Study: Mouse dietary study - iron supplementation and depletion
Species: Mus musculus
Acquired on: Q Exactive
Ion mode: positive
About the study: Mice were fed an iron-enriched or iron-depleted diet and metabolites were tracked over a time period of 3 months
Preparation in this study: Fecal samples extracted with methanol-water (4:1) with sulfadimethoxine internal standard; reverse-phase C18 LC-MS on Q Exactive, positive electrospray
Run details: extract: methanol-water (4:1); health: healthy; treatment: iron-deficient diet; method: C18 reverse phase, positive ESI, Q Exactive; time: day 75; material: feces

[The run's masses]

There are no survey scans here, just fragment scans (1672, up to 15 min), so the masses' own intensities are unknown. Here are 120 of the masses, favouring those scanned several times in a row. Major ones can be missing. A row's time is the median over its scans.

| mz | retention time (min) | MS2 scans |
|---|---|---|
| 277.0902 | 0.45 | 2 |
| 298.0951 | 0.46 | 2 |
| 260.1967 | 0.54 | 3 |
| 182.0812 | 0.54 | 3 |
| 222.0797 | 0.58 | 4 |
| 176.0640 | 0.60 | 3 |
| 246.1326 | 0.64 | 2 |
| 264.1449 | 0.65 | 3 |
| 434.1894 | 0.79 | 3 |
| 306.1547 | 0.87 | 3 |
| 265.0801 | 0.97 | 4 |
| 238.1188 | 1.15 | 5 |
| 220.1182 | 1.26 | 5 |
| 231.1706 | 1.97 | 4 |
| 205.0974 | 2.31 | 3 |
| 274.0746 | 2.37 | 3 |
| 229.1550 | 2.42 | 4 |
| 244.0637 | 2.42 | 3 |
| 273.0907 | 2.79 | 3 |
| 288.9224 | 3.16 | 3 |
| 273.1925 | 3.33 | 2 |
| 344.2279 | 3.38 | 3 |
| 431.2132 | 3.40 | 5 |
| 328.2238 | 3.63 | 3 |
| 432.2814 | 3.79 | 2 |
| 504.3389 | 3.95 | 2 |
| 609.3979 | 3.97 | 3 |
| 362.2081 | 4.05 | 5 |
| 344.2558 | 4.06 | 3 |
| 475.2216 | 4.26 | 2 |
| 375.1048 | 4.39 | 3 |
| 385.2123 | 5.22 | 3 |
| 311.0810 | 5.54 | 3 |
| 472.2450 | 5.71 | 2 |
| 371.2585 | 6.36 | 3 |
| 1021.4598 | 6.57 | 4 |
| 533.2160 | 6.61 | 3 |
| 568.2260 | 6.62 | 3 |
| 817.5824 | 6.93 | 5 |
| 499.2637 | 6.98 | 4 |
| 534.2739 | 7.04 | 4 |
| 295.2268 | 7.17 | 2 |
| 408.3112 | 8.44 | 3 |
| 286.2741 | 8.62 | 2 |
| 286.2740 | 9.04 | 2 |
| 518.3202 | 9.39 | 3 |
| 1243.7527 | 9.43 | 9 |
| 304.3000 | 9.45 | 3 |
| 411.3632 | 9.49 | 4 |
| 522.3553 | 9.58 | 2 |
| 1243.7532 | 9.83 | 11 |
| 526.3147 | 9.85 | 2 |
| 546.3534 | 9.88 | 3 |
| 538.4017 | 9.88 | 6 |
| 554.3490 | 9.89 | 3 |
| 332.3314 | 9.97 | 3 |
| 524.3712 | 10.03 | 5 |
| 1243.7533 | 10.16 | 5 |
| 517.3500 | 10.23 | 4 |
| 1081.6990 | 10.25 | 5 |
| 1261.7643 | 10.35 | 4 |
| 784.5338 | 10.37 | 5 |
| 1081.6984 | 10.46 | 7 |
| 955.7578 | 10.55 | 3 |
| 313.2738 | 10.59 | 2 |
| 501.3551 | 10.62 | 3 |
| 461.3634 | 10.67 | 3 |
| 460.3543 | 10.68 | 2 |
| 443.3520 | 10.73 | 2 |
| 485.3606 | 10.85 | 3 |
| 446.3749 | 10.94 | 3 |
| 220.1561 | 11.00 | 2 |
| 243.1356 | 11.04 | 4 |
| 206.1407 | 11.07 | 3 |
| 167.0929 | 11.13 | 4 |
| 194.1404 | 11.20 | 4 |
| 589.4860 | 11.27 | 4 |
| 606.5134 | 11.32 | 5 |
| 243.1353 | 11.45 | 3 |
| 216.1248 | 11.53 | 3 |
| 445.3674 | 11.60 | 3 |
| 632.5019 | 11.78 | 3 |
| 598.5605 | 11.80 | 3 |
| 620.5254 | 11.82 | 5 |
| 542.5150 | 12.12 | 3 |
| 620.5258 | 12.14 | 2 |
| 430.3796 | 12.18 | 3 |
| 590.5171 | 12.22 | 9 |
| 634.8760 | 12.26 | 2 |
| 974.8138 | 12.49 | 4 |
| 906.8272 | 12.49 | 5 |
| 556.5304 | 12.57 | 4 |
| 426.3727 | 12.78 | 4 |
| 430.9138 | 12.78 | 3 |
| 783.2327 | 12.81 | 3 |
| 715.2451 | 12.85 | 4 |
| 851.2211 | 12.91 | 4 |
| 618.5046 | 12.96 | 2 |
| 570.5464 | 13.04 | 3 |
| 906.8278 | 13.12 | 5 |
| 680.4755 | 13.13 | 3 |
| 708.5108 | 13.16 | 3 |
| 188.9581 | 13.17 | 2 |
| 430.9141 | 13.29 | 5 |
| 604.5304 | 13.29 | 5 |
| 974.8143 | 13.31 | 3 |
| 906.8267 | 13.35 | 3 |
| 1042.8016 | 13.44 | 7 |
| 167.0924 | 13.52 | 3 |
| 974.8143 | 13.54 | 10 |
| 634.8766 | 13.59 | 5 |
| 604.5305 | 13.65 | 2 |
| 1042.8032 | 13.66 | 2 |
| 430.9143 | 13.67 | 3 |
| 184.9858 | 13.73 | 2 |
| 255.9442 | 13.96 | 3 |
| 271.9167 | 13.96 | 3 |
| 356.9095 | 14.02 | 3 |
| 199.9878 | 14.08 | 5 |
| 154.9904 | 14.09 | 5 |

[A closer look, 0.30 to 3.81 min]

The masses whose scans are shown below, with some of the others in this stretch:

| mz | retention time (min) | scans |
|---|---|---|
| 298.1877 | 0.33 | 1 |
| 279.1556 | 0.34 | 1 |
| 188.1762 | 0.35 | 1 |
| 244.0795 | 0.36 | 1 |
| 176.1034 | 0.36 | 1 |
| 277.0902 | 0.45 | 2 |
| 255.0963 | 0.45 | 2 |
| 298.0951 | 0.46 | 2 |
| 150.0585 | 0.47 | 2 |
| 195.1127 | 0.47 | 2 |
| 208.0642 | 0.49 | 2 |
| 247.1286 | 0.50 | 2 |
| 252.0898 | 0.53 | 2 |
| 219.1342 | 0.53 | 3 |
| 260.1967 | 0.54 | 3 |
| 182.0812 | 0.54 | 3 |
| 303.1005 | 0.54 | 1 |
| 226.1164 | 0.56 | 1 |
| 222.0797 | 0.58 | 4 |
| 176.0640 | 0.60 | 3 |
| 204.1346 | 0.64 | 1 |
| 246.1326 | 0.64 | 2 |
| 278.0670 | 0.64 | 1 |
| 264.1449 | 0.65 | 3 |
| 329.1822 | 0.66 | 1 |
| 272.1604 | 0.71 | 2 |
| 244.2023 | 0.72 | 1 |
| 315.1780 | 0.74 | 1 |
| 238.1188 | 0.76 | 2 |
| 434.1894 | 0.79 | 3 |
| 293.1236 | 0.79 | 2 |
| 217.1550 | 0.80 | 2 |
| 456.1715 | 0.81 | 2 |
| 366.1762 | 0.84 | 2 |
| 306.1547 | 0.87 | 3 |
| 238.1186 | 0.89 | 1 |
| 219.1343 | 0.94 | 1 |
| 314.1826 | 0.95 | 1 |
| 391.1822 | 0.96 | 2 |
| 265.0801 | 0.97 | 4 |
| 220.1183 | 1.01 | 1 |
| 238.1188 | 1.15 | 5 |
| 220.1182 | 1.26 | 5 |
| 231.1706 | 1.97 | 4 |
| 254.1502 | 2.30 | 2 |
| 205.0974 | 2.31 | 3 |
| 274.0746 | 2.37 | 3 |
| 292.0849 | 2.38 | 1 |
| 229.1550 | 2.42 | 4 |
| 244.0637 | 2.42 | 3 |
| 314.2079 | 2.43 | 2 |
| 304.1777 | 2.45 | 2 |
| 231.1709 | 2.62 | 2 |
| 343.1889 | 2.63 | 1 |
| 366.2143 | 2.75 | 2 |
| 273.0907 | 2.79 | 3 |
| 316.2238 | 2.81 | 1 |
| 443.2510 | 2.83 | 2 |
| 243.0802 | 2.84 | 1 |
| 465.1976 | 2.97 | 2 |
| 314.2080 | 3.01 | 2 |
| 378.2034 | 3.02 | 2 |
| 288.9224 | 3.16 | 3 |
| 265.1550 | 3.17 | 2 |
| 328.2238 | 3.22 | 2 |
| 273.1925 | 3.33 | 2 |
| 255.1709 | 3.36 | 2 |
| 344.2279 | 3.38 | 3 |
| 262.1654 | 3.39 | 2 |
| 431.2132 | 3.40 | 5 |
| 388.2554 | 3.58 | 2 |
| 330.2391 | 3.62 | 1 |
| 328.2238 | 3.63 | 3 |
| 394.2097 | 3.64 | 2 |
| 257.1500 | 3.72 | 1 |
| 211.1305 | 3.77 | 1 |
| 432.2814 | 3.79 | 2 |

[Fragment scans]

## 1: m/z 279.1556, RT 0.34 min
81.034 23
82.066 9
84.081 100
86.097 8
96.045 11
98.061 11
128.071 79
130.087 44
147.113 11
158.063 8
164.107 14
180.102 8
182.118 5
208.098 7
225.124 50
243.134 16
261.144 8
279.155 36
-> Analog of fructosyl-lysine (NC(CCCCNCC(=O)C(O)C(O)C(O)CO)C(=O)O); mass difference -30.0106, -CH2O. Likely C11H22N2O6, observed as [M+H]+. The link is tentative.

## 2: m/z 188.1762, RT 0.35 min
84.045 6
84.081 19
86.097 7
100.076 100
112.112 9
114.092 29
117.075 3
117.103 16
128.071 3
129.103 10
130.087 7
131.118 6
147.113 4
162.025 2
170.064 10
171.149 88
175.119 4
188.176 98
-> C9H22N3O+; most likely C9H21N3O as [M+H]+. No structure assigned. (p = 0.94).
Ranked candidates for C9H21N3O [M+H]+: N1-Acetylspermidine, CC(=O)NCCCNCCCCN: 0.11; none of these: 0.89

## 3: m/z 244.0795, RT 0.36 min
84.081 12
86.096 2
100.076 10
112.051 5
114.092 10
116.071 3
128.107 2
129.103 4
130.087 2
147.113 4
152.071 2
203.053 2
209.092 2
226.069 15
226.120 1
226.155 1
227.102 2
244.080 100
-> C8H15NNaO6+; most likely C8H15NO6 as [M+Na]+. No structure assigned. (p = 0.95).
Ranked candidates for C8H15NO6 [M+Na]+: N-Acetyl-D-Mannosamine, CC(=O)NC(C=O)C(O)C(O)C(O)CO: 0.18; N-acetylglucosamine, CC(=O)NC1C(O)OC(CO)C(O)C1O: 0.10; none of these: 0.72

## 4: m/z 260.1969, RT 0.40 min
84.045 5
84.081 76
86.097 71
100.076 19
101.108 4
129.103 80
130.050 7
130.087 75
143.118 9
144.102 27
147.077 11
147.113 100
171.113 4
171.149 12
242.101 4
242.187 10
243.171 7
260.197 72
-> C12H26N3O3+; most likely C12H25N3O3 as [M+H]+. No structure assigned. (p = 0.96).
Ranked candidates for C12H25N3O3 [M+H]+: leucyllysine, CC(C)CC(N)C(=O)NC(CCCCN)C(=O)O: 0.13; isoleucyl-lysine, CCC(C)C(N)C(=O)NC(CCCCN)C(=O)O: 0.04; none of these: 0.83

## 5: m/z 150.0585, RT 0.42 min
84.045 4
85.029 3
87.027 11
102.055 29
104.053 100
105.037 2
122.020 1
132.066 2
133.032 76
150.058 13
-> Peaks explained: 133.032 C5H9O2S+, 104.053 C4H10NS+. Ion formula C5H12NO2S+; adduct and structure open. (p = 1.00)

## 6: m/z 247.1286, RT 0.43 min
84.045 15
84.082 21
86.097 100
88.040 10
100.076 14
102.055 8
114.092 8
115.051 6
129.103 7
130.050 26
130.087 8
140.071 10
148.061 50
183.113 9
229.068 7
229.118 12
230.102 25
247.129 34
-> Assigned product ions: 148.061 C5H10NO4+, 86.097 C5H12N+. C10H19N2O5+; most likely C10H18N2O5 as [M+H]+. No structure assigned. (p = 0.94) Class: Carboxylic acids and derivatives.

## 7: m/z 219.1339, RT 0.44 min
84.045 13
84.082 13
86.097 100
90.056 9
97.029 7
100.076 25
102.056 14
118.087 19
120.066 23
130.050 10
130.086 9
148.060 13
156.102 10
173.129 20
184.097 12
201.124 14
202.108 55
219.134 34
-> Assigned product ions: 202.108 C9H16NO4+, 100.076 C5H10NO+, 86.097 C5H12N+. C9H19N2O4+; most likely C9H18N2O4 as [M+H]+. No structure assigned. (p = 0.96)

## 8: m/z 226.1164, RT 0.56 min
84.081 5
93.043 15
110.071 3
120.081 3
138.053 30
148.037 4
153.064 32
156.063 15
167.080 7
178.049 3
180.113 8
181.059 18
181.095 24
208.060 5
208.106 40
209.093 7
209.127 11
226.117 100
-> C8H17N3NaO3+; most likely C8H17N3O3 as [M+Na]+. No structure assigned. (p = 0.99)

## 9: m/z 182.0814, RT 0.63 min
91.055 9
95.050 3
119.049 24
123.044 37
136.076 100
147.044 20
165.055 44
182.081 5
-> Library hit: Tyrosine; C9H11NO3; [M+H]+; NC(Cc1ccc(O)cc1)C(=O)O.

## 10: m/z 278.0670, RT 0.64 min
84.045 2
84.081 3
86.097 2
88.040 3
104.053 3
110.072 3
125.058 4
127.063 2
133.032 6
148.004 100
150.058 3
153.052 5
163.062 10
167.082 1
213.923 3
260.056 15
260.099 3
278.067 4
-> Peaks explained: 260.056 C8H15NNaO5S+, 153.052 C6H10NaO3+, 133.032 C5H9O2S+. C8H17NNaO6S+; most likely C8H17NO6S as [M+Na]+. No structure assigned. (p = 0.99).
Ranked candidates for C8H17NO6S [M+Na]+: CC(C)(CO)C(O)C(=O)NCCS(=O)(=O)O: 0.31; none of these: 0.69

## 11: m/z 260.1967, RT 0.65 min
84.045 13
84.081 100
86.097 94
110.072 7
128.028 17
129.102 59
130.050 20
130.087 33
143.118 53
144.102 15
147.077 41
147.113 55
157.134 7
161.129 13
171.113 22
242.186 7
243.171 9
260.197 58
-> Assigned ions: 129.102 C6H13N2O+, 86.097 C5H12N+, 84.081 C5H10N+. C12H26N3O3+; most likely C12H25N3O3 as [M+H]+. No structure assigned. (p = 0.95).
Ranked candidates for C12H25N3O3 [M+H]+: leucyllysine, CC(C)CC(N)C(=O)NC(CCCCN)C(=O)O: 0.13; isoleucyl-lysine, CCC(C)C(N)C(=O)NC(CCCCN)C(=O)O: 0.04; none of these: 0.83

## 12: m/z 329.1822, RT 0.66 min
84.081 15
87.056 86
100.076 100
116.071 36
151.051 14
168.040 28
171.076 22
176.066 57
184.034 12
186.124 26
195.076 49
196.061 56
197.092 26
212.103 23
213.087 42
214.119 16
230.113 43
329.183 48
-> C14H25N4O5+; most likely C14H24N4O5 as [M+H]+. No structure assigned. (p = 0.97).
Ranked candidates for C14H24N4O5 [M+H]+: Val-Asn-Pro, CC(C)C(N)C(=O)NC(CC(N)=O)C(=O)N1CCCC1C(=O)O: 0.15; NCCCCC(=O)NC(CC(N)=O)C(=O)N1CCCC1C(=O)O (in silico): 0.08; none of these: 0.77

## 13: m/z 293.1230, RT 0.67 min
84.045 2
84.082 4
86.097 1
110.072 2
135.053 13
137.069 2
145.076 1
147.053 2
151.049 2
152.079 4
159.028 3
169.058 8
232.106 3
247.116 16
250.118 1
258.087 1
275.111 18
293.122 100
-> Fragments: 275.111 C11H16N4NaO3+, 247.116 C10H16N4NaO2+. C11H18N4NaO4+; most likely C11H18N4O4 as [M+Na]+. No structure assigned. (p = 0.95)

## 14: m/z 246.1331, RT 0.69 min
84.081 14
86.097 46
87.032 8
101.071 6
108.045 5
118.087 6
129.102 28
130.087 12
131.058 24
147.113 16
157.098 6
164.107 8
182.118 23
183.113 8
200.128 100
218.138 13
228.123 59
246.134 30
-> Tentative composition C11H20NO5+. (p = 0.88) Class: Carboxylic acids and derivatives.

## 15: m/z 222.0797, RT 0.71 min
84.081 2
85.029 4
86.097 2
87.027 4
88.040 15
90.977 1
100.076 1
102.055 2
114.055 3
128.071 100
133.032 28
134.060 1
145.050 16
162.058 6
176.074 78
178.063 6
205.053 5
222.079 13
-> Assigned ions: 176.074 C7H14NO2S+, 162.058 C6H12NO2S+, 145.050 C6H9O4+, 133.032 C5H9O2S+, 128.071 C6H10NO2+, 88.040 C3H6NO2+. C8H16NO4S+; most likely C8H15NO4S as [M+H]+. No structure assigned. (p = 0.99) Class: Carboxylic acids and derivatives.

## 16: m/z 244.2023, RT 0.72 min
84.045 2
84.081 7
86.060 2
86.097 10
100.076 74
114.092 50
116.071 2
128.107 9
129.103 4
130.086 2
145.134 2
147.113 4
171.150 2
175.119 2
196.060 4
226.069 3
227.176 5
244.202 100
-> Ion formula C12H26N3O2+; adduct and structure open. (p = 1.00) Class: Carboxylic acids and derivatives.

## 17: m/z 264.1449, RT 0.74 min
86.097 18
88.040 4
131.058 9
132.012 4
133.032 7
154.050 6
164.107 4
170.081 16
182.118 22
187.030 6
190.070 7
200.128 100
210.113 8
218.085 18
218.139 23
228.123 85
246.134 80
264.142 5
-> Fragments: 228.123 C11H18NO4+, 200.128 C10H18NO3+. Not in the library, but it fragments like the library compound (CC(C)CC(NC(C=O)C(O)C(O)C(O)CO)C(=O)O) offset by -30.0106 = -CH2O. Formula C11H21NO6, [M+H]+. The formula is firmer than the structure.

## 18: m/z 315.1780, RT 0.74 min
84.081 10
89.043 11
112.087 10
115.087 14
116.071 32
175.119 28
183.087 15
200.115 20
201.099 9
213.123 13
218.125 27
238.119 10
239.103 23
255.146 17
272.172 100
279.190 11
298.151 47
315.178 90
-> C12H23N6O4+; most likely C12H22N6O4 as [M+H]+. No structure assigned. (p = 0.99)

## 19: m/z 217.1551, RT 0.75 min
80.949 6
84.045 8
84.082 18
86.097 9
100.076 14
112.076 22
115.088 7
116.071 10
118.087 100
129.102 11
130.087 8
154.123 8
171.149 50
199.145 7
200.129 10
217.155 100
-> C10H21N2O3+; most likely C10H20N2O3 as [M+H]+. No structure assigned. (p = 0.95)

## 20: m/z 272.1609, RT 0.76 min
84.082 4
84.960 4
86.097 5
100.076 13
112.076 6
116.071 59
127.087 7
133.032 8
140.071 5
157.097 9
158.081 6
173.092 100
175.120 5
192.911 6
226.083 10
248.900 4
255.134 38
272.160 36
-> Assigned ions: 173.092 C7H13N2O3+, 116.071 C5H10NO2+. C12H22N3O4+; most likely C12H21N3O4 as [M+H]+. No structure assigned. (p = 0.98)

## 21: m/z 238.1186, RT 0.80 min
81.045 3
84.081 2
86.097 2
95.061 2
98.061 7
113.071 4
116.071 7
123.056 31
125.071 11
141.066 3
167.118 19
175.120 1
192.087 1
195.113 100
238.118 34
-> Peaks explained: 195.113 C10H15N2O2+, 123.056 C6H7N2O+. Ion formula C11H16N3O3+; adduct and structure open. (p = 0.90)

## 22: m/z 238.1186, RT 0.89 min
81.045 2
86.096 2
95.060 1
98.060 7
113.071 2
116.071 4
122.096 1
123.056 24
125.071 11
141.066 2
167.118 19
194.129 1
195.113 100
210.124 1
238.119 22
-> Ion formula C11H16N3O3+; adduct and structure open. (p = 0.90) Class: Carboxylic acids and derivatives.

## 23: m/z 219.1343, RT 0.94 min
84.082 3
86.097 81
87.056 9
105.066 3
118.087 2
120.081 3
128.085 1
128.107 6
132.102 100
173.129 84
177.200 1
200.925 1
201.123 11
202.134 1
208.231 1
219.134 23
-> [M+H]+, C9H18N2O4, CC(C)CC(NC(=O)C(N)CO)C(=O)O, Serylleucine [level 2] Stereochemistry is not determined.

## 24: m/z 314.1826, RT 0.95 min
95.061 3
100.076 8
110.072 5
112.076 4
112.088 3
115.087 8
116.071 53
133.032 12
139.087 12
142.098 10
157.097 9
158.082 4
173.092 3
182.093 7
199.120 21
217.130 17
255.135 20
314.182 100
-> C13H24N5O4+; most likely C13H23N5O4 as [M+H]+. No structure assigned. (p = 0.98). Class: Carboxylic acids and derivatives.
Ranked candidates for C13H23N5O4 [M+H]+: NC(N)=NCCCCC(=O)NCC(=O)N1CCCC1C(=O)O (in silico): 0.20; none of these: 0.80

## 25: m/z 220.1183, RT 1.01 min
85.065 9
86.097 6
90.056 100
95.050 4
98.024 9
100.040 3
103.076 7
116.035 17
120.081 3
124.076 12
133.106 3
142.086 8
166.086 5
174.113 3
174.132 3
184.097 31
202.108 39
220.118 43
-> Neutral formula C9H17NO5 ([M+H]+); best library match pantothenic acid, SMILES CC(C)(CO)C(O)C(=O)NCCC(=O)O.

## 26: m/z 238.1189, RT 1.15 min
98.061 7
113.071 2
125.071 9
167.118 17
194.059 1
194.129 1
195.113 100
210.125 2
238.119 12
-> Fragments: 195.113 C10H15N2O2+, 167.118 C9H15N2O+, 125.071 C6H9N2O+. Level 4: C11H15N3O3 | [M+H]+.

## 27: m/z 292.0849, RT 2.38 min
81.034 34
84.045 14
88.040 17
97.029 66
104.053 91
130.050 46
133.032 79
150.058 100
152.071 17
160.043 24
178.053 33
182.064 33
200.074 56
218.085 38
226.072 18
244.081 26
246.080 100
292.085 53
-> C11H18NO6S+; most likely C11H17NO6S as [M+H]+. No structure assigned. (p = 0.86).
Ranked candidates for C11H17NO6S [M+H]+: CSCCC(NC(=O)C(=O)CCCC(=O)O)C(=O)O (in silico): 0.10; CSCCC(NC(=O)CCCC(=O)C(=O)O)C(=O)O (in silico): 0.08; none of these: 0.82

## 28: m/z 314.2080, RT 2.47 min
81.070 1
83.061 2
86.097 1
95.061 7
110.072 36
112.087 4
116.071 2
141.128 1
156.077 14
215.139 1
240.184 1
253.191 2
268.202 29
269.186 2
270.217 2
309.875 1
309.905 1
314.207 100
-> Level 3: related to the [M+H]+ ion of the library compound, CCCCCCCC(C)NC(Cc1cnc[nH]1)C(=O)O, with +O2 (+31.9898 Da). Formula C15H27N3O4, [M+H]+. Reads as two more oxygens. The formula is firmer than the structure.

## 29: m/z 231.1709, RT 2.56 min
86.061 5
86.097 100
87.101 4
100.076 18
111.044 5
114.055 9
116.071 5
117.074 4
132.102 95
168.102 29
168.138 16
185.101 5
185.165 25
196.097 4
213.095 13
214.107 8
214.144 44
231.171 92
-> C11H23N2O3+; most likely C11H22N2O3 as [M+H]+. No structure assigned. (p = 0.97). Class: Carboxylic acids and derivatives.
Ranked candidates for C11H22N2O3 [M+H]+: 2-(5-aminopentanoylamino)-4-methylpentanoic acid, CC(C)CC(NC(=O)CCCCN)C(=O)O: 0.27; 2-(5-aminopentanoylamino)-3-methylpentanoic acid, CCC(C)C(NC(=O)CCCCN)C(=O)O (in silico): 0.05; none of these: 0.68

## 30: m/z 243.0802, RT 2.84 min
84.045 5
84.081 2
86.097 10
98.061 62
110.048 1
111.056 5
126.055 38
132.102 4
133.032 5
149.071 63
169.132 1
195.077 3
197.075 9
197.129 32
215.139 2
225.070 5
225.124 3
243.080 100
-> Fragments: 197.075 C9H13N2OS+, 149.071 C8H9N2O+, 133.032 C5H9O2S+, 126.055 C6H8NO2+, 98.061 C5H8NO+, 86.097 C5H12N+. C10H15N2O3S+; most likely C10H14N2O3S as [M+H]+. No structure assigned. (p = 0.85)

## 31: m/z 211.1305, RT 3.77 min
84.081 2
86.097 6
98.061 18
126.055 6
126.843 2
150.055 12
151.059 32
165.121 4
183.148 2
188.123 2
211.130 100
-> Fragments with one fitting formula: 86.097 C5H12N+. Often a marker: 86.097 (leucine or isoleucine immonium); isomers are possible.

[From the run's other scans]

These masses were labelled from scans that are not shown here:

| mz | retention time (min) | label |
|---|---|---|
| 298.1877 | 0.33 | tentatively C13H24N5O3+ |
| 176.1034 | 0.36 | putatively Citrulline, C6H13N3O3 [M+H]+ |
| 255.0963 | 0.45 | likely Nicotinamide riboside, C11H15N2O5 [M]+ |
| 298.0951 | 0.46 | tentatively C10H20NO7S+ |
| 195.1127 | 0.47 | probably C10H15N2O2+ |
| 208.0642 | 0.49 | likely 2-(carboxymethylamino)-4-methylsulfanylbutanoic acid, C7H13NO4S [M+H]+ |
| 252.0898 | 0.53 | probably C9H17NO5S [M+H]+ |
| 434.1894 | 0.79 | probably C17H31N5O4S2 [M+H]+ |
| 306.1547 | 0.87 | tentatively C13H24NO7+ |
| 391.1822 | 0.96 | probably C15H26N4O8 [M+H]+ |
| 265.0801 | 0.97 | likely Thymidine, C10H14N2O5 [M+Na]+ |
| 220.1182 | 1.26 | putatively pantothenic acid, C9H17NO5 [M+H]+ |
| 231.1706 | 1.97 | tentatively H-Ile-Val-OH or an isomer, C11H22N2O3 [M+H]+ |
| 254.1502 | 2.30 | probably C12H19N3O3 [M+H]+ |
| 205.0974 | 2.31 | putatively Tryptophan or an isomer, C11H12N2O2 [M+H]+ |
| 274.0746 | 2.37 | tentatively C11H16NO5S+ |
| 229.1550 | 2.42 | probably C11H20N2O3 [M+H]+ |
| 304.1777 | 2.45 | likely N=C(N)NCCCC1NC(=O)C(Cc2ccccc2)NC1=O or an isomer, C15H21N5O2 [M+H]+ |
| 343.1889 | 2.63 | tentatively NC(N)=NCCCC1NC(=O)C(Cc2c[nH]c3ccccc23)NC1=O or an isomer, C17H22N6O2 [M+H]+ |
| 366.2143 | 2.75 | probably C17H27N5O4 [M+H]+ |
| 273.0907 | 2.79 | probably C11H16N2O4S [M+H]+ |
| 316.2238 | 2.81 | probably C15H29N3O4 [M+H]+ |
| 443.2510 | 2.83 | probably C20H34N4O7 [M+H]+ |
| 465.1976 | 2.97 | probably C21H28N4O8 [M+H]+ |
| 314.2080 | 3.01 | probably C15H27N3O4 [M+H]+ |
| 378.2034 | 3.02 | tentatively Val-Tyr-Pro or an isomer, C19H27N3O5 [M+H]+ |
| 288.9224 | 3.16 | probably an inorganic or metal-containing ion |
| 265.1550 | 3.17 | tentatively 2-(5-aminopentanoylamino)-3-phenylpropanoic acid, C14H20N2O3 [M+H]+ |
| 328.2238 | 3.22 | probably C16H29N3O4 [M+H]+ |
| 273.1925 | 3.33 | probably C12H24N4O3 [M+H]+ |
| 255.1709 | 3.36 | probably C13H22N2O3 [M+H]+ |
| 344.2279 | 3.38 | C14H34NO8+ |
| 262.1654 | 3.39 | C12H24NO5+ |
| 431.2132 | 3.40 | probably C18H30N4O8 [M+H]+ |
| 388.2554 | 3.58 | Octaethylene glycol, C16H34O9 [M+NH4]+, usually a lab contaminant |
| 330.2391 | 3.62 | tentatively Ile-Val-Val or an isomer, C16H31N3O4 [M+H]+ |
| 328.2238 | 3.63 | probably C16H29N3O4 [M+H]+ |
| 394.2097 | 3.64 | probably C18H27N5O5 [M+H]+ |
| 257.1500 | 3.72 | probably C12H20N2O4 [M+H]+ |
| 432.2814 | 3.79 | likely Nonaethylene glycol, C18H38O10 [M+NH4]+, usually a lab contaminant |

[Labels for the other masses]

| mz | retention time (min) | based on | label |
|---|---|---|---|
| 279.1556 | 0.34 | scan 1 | probably C11H22N2O6 [M+H]+ |
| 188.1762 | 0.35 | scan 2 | probably C9H21N3O [M+H]+ |
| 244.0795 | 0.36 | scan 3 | probably C8H15NO6 [M+Na]+ |
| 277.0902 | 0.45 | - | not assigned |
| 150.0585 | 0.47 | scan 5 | C5H12NO2S+ |
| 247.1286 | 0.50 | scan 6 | probably C10H18N2O5 [M+H]+ |
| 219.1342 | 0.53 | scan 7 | probably C9H18N2O4 [M+H]+ |
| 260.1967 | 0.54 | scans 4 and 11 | probably C12H25N3O3 [M+H]+ |
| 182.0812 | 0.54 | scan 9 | putatively Tyrosine, C9H11NO3 [M+H]+ |
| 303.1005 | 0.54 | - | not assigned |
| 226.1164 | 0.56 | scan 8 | probably C8H17N3O3 [M+Na]+ |
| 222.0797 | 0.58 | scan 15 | probably C8H15NO4S [M+H]+ |
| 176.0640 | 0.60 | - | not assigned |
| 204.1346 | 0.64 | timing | probably [M+H]+ of the molecule that gives 226.1164 (C8H17N3O3) |
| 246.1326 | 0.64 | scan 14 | tentatively C11H20NO5+ |
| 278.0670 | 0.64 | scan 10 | probably C8H17NO6S [M+Na]+ |
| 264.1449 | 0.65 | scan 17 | probably C11H21NO6 [M+H]+ |
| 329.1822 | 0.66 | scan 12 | probably C14H24N4O5 [M+H]+ |
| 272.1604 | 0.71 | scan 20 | probably C12H21N3O4 [M+H]+ |
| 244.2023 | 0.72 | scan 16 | C12H26N3O2+ |
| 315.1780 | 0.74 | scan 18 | probably C12H22N6O4 [M+H]+ |
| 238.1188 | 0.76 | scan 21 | C11H16N3O3+ |
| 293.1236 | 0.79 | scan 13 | probably C11H18N4O4 [M+Na]+ |
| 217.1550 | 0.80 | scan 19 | probably C10H20N2O3 [M+H]+ |
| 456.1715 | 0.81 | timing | probably [M+Na]+ of the molecule that gives 434.1894 (C17H31N5O4S2) |
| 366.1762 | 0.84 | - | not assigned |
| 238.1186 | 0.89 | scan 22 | C11H16N3O3+ |
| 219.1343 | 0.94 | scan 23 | putatively Serylleucine or an isomer, C9H18N2O4 [M+H]+ |
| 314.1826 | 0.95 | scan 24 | probably C13H23N5O4 [M+H]+ |
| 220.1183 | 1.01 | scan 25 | putatively pantothenic acid, C9H17NO5 [M+H]+ |
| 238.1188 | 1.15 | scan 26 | probably C11H15N3O3 [M+H]+ |
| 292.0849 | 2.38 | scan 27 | probably C11H17NO6S [M+H]+ |
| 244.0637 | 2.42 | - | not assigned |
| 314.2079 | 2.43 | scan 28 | probably C15H27N3O4 [M+H]+ |
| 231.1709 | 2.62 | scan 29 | probably C11H22N2O3 [M+H]+ |
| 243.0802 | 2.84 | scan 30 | probably C10H14N2O3S [M+H]+ |
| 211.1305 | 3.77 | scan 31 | not assigned |

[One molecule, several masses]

- At 0.56 min, 2 masses probably come from one molecule, C8H17N3O3: 226.1164 [M+Na]+ and 204.1346 [M+H]+.
- At 0.79 min, 2 masses probably come from one molecule, C17H31N5O4S2: 434.1894 [M+H]+ and 456.1715 [M+Na]+.